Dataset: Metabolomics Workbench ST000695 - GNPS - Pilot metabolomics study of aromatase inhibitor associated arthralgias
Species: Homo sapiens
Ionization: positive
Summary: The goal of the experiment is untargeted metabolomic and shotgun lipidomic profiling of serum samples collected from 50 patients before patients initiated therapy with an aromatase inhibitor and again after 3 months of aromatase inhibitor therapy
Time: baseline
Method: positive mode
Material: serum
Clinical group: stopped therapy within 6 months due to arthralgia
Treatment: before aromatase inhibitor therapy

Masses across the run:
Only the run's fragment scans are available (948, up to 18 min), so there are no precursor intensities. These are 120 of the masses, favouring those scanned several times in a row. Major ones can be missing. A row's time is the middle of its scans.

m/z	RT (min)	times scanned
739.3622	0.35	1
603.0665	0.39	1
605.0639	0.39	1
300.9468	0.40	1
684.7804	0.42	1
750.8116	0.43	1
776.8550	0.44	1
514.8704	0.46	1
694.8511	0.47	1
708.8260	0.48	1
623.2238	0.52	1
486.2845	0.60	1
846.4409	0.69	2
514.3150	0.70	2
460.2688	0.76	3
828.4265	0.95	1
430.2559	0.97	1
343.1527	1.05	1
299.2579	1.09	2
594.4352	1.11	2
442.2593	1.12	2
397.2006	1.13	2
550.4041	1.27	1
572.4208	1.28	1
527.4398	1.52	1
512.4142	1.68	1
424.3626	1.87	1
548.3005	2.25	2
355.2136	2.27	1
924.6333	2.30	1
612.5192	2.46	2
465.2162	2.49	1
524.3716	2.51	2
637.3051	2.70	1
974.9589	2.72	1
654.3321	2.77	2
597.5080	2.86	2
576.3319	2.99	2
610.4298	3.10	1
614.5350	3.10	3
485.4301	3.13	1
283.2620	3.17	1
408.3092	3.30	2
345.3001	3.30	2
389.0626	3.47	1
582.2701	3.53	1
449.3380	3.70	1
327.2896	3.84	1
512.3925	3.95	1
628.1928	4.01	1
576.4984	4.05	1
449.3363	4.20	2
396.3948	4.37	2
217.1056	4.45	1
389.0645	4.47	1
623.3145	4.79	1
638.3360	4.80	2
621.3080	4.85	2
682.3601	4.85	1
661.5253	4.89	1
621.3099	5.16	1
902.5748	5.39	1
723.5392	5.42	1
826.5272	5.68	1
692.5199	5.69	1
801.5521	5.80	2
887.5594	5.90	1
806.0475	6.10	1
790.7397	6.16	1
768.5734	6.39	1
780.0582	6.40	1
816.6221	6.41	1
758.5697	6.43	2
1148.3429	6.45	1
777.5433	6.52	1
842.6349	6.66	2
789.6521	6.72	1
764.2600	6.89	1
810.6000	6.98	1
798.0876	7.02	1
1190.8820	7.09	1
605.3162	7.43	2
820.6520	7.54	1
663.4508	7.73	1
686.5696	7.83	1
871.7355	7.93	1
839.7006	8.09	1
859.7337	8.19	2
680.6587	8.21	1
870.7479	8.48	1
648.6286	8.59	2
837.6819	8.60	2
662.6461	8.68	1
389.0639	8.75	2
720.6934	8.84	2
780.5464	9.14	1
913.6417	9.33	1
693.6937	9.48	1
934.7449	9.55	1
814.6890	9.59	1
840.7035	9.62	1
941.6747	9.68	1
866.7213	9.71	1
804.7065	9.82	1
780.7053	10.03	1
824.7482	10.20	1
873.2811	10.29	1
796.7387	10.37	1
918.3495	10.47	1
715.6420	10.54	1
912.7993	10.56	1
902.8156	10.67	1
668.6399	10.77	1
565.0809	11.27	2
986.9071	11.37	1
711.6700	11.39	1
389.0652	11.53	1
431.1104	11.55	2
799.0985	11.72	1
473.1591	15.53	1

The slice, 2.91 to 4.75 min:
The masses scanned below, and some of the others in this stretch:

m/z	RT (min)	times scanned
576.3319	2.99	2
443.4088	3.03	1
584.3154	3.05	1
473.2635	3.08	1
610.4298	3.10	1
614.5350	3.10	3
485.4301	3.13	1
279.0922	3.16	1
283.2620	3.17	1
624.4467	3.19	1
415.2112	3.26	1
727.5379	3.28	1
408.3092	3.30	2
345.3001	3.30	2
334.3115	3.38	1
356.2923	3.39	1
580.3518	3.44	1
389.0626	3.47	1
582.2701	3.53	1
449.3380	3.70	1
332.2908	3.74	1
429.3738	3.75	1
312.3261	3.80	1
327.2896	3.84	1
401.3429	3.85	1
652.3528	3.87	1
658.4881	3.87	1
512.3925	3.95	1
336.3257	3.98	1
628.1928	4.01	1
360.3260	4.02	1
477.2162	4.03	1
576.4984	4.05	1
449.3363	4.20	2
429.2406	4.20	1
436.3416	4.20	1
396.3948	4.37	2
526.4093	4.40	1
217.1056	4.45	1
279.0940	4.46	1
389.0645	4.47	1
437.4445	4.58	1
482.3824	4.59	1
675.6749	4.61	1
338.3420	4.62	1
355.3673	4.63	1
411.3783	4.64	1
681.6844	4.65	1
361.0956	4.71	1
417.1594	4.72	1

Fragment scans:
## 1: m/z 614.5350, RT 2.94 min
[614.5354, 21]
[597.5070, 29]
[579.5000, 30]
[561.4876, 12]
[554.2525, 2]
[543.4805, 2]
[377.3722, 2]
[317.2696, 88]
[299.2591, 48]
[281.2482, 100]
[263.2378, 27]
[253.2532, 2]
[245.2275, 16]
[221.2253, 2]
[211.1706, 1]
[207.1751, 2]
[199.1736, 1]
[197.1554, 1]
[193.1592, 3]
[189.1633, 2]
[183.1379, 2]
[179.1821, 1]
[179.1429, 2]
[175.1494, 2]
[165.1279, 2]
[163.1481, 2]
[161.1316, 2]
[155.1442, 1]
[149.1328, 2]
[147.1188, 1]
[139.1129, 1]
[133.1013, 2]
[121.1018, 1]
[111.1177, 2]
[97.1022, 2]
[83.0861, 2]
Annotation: Ion C36H72NO6+, likely [M+NH4]+ of C36H68O6; structure open.
Peak assignments:
245.2275 C18H29+
263.2378 C18H31O+
281.2482 C18H33O2+
299.2591 C18H35O3+
317.2696 C18H37O4+
561.4876 C36H65O4+ (2 H2O + NH3 lost)
579.5000 C36H67O5+ (H2O + NH3 lost)
597.5070 C36H69O6+ (NH3 lost)
614.5354 C36H72NO6+ precursor

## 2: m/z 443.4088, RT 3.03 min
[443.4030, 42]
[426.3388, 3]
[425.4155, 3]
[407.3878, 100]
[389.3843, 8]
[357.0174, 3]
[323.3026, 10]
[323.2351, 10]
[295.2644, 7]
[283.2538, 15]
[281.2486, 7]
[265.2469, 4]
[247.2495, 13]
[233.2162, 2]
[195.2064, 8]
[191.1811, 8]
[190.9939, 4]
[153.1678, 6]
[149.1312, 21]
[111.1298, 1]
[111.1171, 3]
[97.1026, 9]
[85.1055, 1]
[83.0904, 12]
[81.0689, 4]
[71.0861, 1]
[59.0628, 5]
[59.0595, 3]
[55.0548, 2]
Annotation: Tentative composition C27H55O4+.
Peak assignments:
407.3878 C27H51O2+ (2 H2O lost)
Chance of each structure for C27H54O4 [M+H]+:
2,27-dihydroxyheptacosanoic acid, O=C(O)C(O)CCCCCCCCCCCCCCCCCCCCCCCCCO: 0.08
10,13-dihydroxyheptacosanoic acid, CCCCCCCCCCCCCCC(O)CCC(O)CCCCCCCCC(=O)O: 0.05
11,14-dihydroxyheptacosanoic acid, CCCCCCCCCCCCCC(O)CCC(O)CCCCCCCCCC(=O)O: 0.04
12,15-dihydroxyheptacosanoic acid, CCCCCCCCCCCCC(O)CCC(O)CCCCCCCCCCC(=O)O: 0.04
not listed: 0.79

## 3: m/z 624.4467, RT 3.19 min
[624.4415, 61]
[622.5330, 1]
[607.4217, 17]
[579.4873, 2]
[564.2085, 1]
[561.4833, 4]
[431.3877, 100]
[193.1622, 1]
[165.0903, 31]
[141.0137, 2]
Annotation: Neutral losses: NH3 to 607.4217. Tentative formulas, best first: C35H62NO8+ 0.80. If right, neutral C35H58O8, [M+NH4]+. Assuming C35H62NO8+: fragment formulas: 607.4217 C35H59O8+, 431.3877 C29H51O2+, 165.0903 C10H13O2+. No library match.

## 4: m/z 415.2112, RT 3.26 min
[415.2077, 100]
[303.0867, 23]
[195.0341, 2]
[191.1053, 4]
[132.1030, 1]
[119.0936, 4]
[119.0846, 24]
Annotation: Small ions: 132.1030 C6H14NO2+. Tentative formulas, best first: C25H27N4O2+ 0.23. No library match.

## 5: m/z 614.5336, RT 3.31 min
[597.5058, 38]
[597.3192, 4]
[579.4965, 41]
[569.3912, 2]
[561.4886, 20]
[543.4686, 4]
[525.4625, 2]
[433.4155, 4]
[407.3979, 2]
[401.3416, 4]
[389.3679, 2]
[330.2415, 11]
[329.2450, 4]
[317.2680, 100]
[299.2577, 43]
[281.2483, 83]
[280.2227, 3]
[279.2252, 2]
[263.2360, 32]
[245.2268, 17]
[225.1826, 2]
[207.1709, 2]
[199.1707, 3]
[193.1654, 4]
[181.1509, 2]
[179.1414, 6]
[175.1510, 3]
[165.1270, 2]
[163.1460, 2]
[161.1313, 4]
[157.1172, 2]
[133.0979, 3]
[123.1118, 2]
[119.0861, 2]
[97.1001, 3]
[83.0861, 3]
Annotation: Ion C36H72NO6+, likely [M+NH4]+ of C36H68O6; structure open.
Peak assignments:
245.2268 C18H29+
263.2360 C18H31O+
281.2483 C18H33O2+
299.2577 C18H35O3+
317.2680 C18H37O4+
330.2415 C21H32NO2+
561.4886 C36H65O4+ (2 H2O + NH3 lost)
579.4965 C36H67O5+ (H2O + NH3 lost)
597.5058 C36H69O6+ (NH3 lost)

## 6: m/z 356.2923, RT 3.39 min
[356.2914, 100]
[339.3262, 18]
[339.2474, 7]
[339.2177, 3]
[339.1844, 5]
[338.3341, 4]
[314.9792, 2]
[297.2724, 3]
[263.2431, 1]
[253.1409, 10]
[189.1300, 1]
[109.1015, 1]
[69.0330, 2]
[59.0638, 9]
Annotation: Tentative composition C22H39NNaO+. Another ion of the same compound would help confirm this.

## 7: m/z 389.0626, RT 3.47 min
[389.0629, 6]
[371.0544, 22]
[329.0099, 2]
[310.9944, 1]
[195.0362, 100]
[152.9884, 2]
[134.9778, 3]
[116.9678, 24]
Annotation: The ion at 195.0362 would be the monomer if this is a proton-bound dimer. Neutral losses: H2O to 371.0544. Formula: undetermined. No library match.

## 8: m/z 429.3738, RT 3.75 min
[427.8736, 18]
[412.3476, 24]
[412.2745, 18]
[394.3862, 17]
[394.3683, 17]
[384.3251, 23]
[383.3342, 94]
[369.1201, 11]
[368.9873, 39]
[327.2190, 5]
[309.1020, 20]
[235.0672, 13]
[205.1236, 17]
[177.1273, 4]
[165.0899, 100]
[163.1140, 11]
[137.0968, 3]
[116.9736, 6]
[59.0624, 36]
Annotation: Tentative composition C29H49O2+. A better scan would help confirm this.

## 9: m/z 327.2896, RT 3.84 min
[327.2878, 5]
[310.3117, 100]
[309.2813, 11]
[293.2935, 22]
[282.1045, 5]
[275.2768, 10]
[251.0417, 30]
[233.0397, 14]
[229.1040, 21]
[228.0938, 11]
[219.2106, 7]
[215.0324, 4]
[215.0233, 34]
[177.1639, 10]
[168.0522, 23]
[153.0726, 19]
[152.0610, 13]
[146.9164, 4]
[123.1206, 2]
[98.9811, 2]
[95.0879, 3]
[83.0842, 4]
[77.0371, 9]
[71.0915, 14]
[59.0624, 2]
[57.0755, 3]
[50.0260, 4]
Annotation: Tentative composition C20H39O3+. The call may need more than this one scan.

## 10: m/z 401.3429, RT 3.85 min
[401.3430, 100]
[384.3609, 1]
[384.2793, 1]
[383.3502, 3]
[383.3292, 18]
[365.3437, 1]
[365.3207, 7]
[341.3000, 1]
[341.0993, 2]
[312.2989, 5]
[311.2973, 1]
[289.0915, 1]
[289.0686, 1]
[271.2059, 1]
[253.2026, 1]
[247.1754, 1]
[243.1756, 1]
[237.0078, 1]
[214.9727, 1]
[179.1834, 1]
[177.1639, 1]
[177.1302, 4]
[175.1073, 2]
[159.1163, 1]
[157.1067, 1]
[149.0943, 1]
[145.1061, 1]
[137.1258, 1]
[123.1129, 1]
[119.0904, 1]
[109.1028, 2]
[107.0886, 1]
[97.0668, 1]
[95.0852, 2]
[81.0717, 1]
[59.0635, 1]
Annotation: The ion is C27H45O2+. Likely class: Steroids and steroid derivatives.
Peak assignments:
95.0852 C7H11+
159.1163 C12H15+
177.1639 C13H21+
243.1756 C17H23O+ (C10H22O lost)
271.2059 C19H27O+ (C8H18O lost)
365.3207 C27H41+ (2 H2O lost)
383.3292 C27H43O+ (H2O lost)
401.3430 C27H45O2+ precursor
Chance of each structure for C27H44O2 [M+H]+:
alfacalcidol, C=C1C(=CC=C2CCCC3(C)C2CCC3C(C)CCCC(C)C)CC(O)CC1O: 0.27
cholesta-5,7-dien-3beta,25-diol, CC(CCCC(C)(C)O)C1CCC2C3=CC=C4CC(O)CCC4(C)C3CCC21C: 0.04
7-alpha-hydroxy-4-cholesten-3-one, CC(C)CCCC(C)C1CCC2C3C(O)CC4=CC(=O)CCC4(C)C3CCC12C: 0.03
not listed: 0.66

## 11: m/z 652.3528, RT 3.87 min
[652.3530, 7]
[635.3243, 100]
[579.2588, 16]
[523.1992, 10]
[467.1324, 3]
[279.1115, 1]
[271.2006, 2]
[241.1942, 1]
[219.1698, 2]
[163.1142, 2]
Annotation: Tentative composition C34H56NO7P2+.
Peak assignments:
523.1992 C26H37O7P2+ (C8H19N lost)
635.3243 C34H53O7P2+ (NH3 lost)
652.3530 C34H56NO7P2+ precursor

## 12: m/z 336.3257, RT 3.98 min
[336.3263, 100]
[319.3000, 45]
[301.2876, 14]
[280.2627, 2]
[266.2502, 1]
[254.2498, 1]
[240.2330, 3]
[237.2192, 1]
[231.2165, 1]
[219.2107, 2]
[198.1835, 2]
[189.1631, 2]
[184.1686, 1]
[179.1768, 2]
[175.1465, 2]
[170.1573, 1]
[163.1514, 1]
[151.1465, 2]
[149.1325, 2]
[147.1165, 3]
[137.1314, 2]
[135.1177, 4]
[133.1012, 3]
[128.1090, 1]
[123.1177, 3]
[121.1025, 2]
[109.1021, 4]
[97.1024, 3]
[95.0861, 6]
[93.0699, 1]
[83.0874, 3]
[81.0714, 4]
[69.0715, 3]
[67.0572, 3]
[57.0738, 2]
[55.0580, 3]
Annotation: The ion is C22H42NO+.
Peak assignments:
95.0861 C7H11+
97.1024 C7H13+
109.1021 C8H13+
123.1177 C9H15+
133.1012 C10H13+
135.1177 C10H15+
147.1165 C11H15+
219.2107 C16H27+ (C6H15NO lost)
240.2330 C15H30NO+ (C7H12 lost)
280.2627 C18H34NO+ (C4H8 lost)
301.2876 C22H37+ (H2O + NH3 lost)
319.3000 C22H39O+ (NH3 lost)
336.3263 C22H42NO+ precursor

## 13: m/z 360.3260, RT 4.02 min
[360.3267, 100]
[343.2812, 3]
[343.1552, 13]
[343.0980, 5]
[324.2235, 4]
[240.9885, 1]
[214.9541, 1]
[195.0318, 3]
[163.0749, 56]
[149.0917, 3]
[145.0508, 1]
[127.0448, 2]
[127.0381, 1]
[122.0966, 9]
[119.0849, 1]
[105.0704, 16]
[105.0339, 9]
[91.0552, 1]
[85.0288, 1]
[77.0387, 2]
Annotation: The ion is C24H42NO+.

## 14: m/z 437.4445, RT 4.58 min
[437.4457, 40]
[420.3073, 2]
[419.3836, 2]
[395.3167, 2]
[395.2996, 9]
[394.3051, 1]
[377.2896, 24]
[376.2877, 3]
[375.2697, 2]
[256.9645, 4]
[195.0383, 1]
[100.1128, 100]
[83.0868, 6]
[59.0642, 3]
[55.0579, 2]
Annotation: Ion C28H57N2O+, likely [M+H]+ of C28H56N2O; structure open.
Peak assignments:
100.1128 C6H14N+
437.4457 C28H57N2O+ precursor

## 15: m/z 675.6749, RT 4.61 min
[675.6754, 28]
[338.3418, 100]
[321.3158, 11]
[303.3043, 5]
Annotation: The ion is C44H87N2O2+. Likely class: Fatty Acyls.
Peak assignments:
303.3043 C22H39+
321.3158 C22H41O+
338.3418 C22H44NO+
675.6754 C44H87N2O2+ precursor

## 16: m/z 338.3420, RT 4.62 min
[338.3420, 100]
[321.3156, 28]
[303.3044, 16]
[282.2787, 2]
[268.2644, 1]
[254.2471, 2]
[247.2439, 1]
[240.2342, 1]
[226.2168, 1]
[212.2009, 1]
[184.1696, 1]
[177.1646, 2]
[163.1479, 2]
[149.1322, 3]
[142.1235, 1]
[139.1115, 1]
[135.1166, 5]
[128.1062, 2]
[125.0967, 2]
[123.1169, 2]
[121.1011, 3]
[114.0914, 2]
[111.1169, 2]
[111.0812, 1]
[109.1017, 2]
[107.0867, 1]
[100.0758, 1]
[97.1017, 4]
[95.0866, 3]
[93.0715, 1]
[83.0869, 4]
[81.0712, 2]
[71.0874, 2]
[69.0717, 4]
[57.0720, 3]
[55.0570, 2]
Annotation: The ion is C22H44NO+. Likely class: Fatty Acyls.
Peak assignments:
95.0866 C7H11+
97.1017 C7H13+
100.0758 C5H10NO+
107.0867 C8H11+
109.1017 C8H13+
111.0812 C7H11O+
111.1169 C8H15+
114.0914 C6H12NO+
121.1011 C9H13+
123.1169 C9H15+
125.0967 C8H13O+
128.1062 C7H14NO+
135.1166 C10H15+
139.1115 C9H15O+ (C13H29N lost)
142.1235 C8H16NO+ (C14H28 lost)
149.1322 C11H17+
163.1479 C12H19+
177.1646 C13H21+
184.1696 C11H22NO+ (C11H22 lost)
212.2009 C13H26NO+ (C9H18 lost)
226.2168 C14H28NO+ (C8H16 lost)
254.2471 C16H32NO+ (C6H12 lost)
268.2644 C17H34NO+ (C5H10 lost)
282.2787 C18H36NO+ (C4H8 lost)
303.3044 C22H39+ (H2O + NH3 lost)
321.3156 C22H41O+ (NH3 lost)
338.3420 C22H44NO+ precursor

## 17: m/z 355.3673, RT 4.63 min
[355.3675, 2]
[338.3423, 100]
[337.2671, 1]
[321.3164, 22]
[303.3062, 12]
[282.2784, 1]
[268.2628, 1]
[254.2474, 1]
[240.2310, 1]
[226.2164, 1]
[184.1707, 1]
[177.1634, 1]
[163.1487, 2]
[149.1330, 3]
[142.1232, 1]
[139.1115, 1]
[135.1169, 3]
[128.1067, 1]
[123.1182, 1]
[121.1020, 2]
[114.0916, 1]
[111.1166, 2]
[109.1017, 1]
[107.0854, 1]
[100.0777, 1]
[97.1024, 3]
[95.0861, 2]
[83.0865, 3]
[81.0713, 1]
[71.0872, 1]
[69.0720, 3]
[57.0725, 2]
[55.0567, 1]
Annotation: Tentative composition C22H47N2O+.
Peak assignments:
338.3423 C22H44NO+ (NH3 lost)
355.3675 C22H47N2O+ precursor

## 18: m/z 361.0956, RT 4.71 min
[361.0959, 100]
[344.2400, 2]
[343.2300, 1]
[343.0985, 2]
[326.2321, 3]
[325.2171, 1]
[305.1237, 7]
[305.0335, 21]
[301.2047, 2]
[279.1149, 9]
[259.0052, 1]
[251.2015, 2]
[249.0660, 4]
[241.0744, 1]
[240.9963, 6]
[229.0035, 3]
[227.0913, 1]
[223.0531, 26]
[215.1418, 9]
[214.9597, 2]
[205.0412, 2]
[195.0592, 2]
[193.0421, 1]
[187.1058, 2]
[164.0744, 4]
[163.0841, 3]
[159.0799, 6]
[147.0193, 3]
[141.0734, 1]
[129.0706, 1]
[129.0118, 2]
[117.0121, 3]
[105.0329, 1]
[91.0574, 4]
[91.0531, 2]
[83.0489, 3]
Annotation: Tentative composition C15H23O6P2+. May be an in-source fragment.
Peak assignments:
83.0489 C5H7O+
105.0329 C7H5O+
129.0706 C10H9+
159.0799 C11H11O+
223.0531 C11H12O3P+ (C4H11O3P lost)
229.0035 C5H11O6P2+ (C10H12 lost)
279.1149 C15H20O3P+ (H3O3P lost)
305.0335 C11H15O6P2+ (C4H8 lost)
361.0959 C15H23O6P2+ precursor

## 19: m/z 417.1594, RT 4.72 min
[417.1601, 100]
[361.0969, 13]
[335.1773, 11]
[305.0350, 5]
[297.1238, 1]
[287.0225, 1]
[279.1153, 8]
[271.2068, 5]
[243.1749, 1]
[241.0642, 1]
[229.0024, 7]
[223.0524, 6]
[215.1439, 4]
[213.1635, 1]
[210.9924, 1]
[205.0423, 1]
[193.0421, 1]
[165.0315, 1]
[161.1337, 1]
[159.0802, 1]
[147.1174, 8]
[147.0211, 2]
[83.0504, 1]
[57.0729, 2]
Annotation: Ion C19H31O6P2+, likely [M+H]+ of C19H30O6P2; structure open.
Peak assignments:
147.0211 C5H8O3P+
147.1174 C11H15+
159.0802 C11H11O+
161.1337 C12H17+
210.9924 C5H9O5P2+
213.1635 C16H21+
215.1439 C15H19O+
223.0524 C11H12O3P+ (C8H19O3P lost)
229.0024 C5H11O6P2+ (C14H20 lost)
243.1749 C17H23O+ (C2H8O5P2 lost)
279.1153 C15H20O3P+ (C4H11O3P lost)
287.0225 C11H13O5P2+ (C8H18O lost)
305.0350 C11H15O6P2+ (C8H16 lost)
335.1773 C19H28O3P+ (H3O3P lost)
361.0969 C15H23O6P2+ (C4H8 lost)
417.1601 C19H31O6P2+ precursor
Chance of each structure for C19H30O6P2 [M+H]+:
CC(C)(C)c1ccc(OP2OCC3(COP(O)OC3)CO2)c(C(C)(C)C)c1: 0.49
not listed: 0.51

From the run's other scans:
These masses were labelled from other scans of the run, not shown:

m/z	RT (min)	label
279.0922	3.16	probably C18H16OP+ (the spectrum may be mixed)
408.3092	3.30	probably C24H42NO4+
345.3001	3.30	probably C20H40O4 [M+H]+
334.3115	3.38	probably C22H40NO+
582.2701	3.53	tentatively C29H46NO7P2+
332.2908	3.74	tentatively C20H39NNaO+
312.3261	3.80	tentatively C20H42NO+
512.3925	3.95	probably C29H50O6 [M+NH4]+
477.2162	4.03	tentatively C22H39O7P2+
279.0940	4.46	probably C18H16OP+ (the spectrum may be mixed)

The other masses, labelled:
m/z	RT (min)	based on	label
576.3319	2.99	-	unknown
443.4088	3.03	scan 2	tentatively C27H55O4+
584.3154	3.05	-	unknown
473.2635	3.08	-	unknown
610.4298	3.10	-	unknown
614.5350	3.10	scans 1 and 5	probably C36H68O6 [M+NH4]+
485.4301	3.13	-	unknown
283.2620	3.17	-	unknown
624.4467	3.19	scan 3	unknown
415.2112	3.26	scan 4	unknown
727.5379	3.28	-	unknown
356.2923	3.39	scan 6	tentatively C22H39NNaO+
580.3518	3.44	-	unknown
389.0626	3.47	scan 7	unknown
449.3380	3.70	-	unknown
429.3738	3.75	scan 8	tentatively C29H49O2+
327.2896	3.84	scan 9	tentatively C20H39O3+
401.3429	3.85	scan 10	C27H45O2+
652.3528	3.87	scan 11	tentatively C34H56NO7P2+
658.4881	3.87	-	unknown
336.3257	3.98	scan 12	C22H42NO+
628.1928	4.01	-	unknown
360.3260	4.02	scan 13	probably C24H42NO+
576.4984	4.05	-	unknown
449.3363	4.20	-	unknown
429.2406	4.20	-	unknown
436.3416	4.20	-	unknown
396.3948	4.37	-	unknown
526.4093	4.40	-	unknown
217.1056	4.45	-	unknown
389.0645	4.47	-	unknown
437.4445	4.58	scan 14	probably C28H56N2O [M+H]+
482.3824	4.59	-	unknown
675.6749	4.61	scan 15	C44H87N2O2+
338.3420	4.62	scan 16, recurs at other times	C22H44NO+ (perhaps background, or a peak's tail)
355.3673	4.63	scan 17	tentatively C22H47N2O+
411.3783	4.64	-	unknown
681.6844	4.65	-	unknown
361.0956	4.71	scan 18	tentatively C15H23O6P2+
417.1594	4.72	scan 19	probably C19H30O6P2 [M+H]+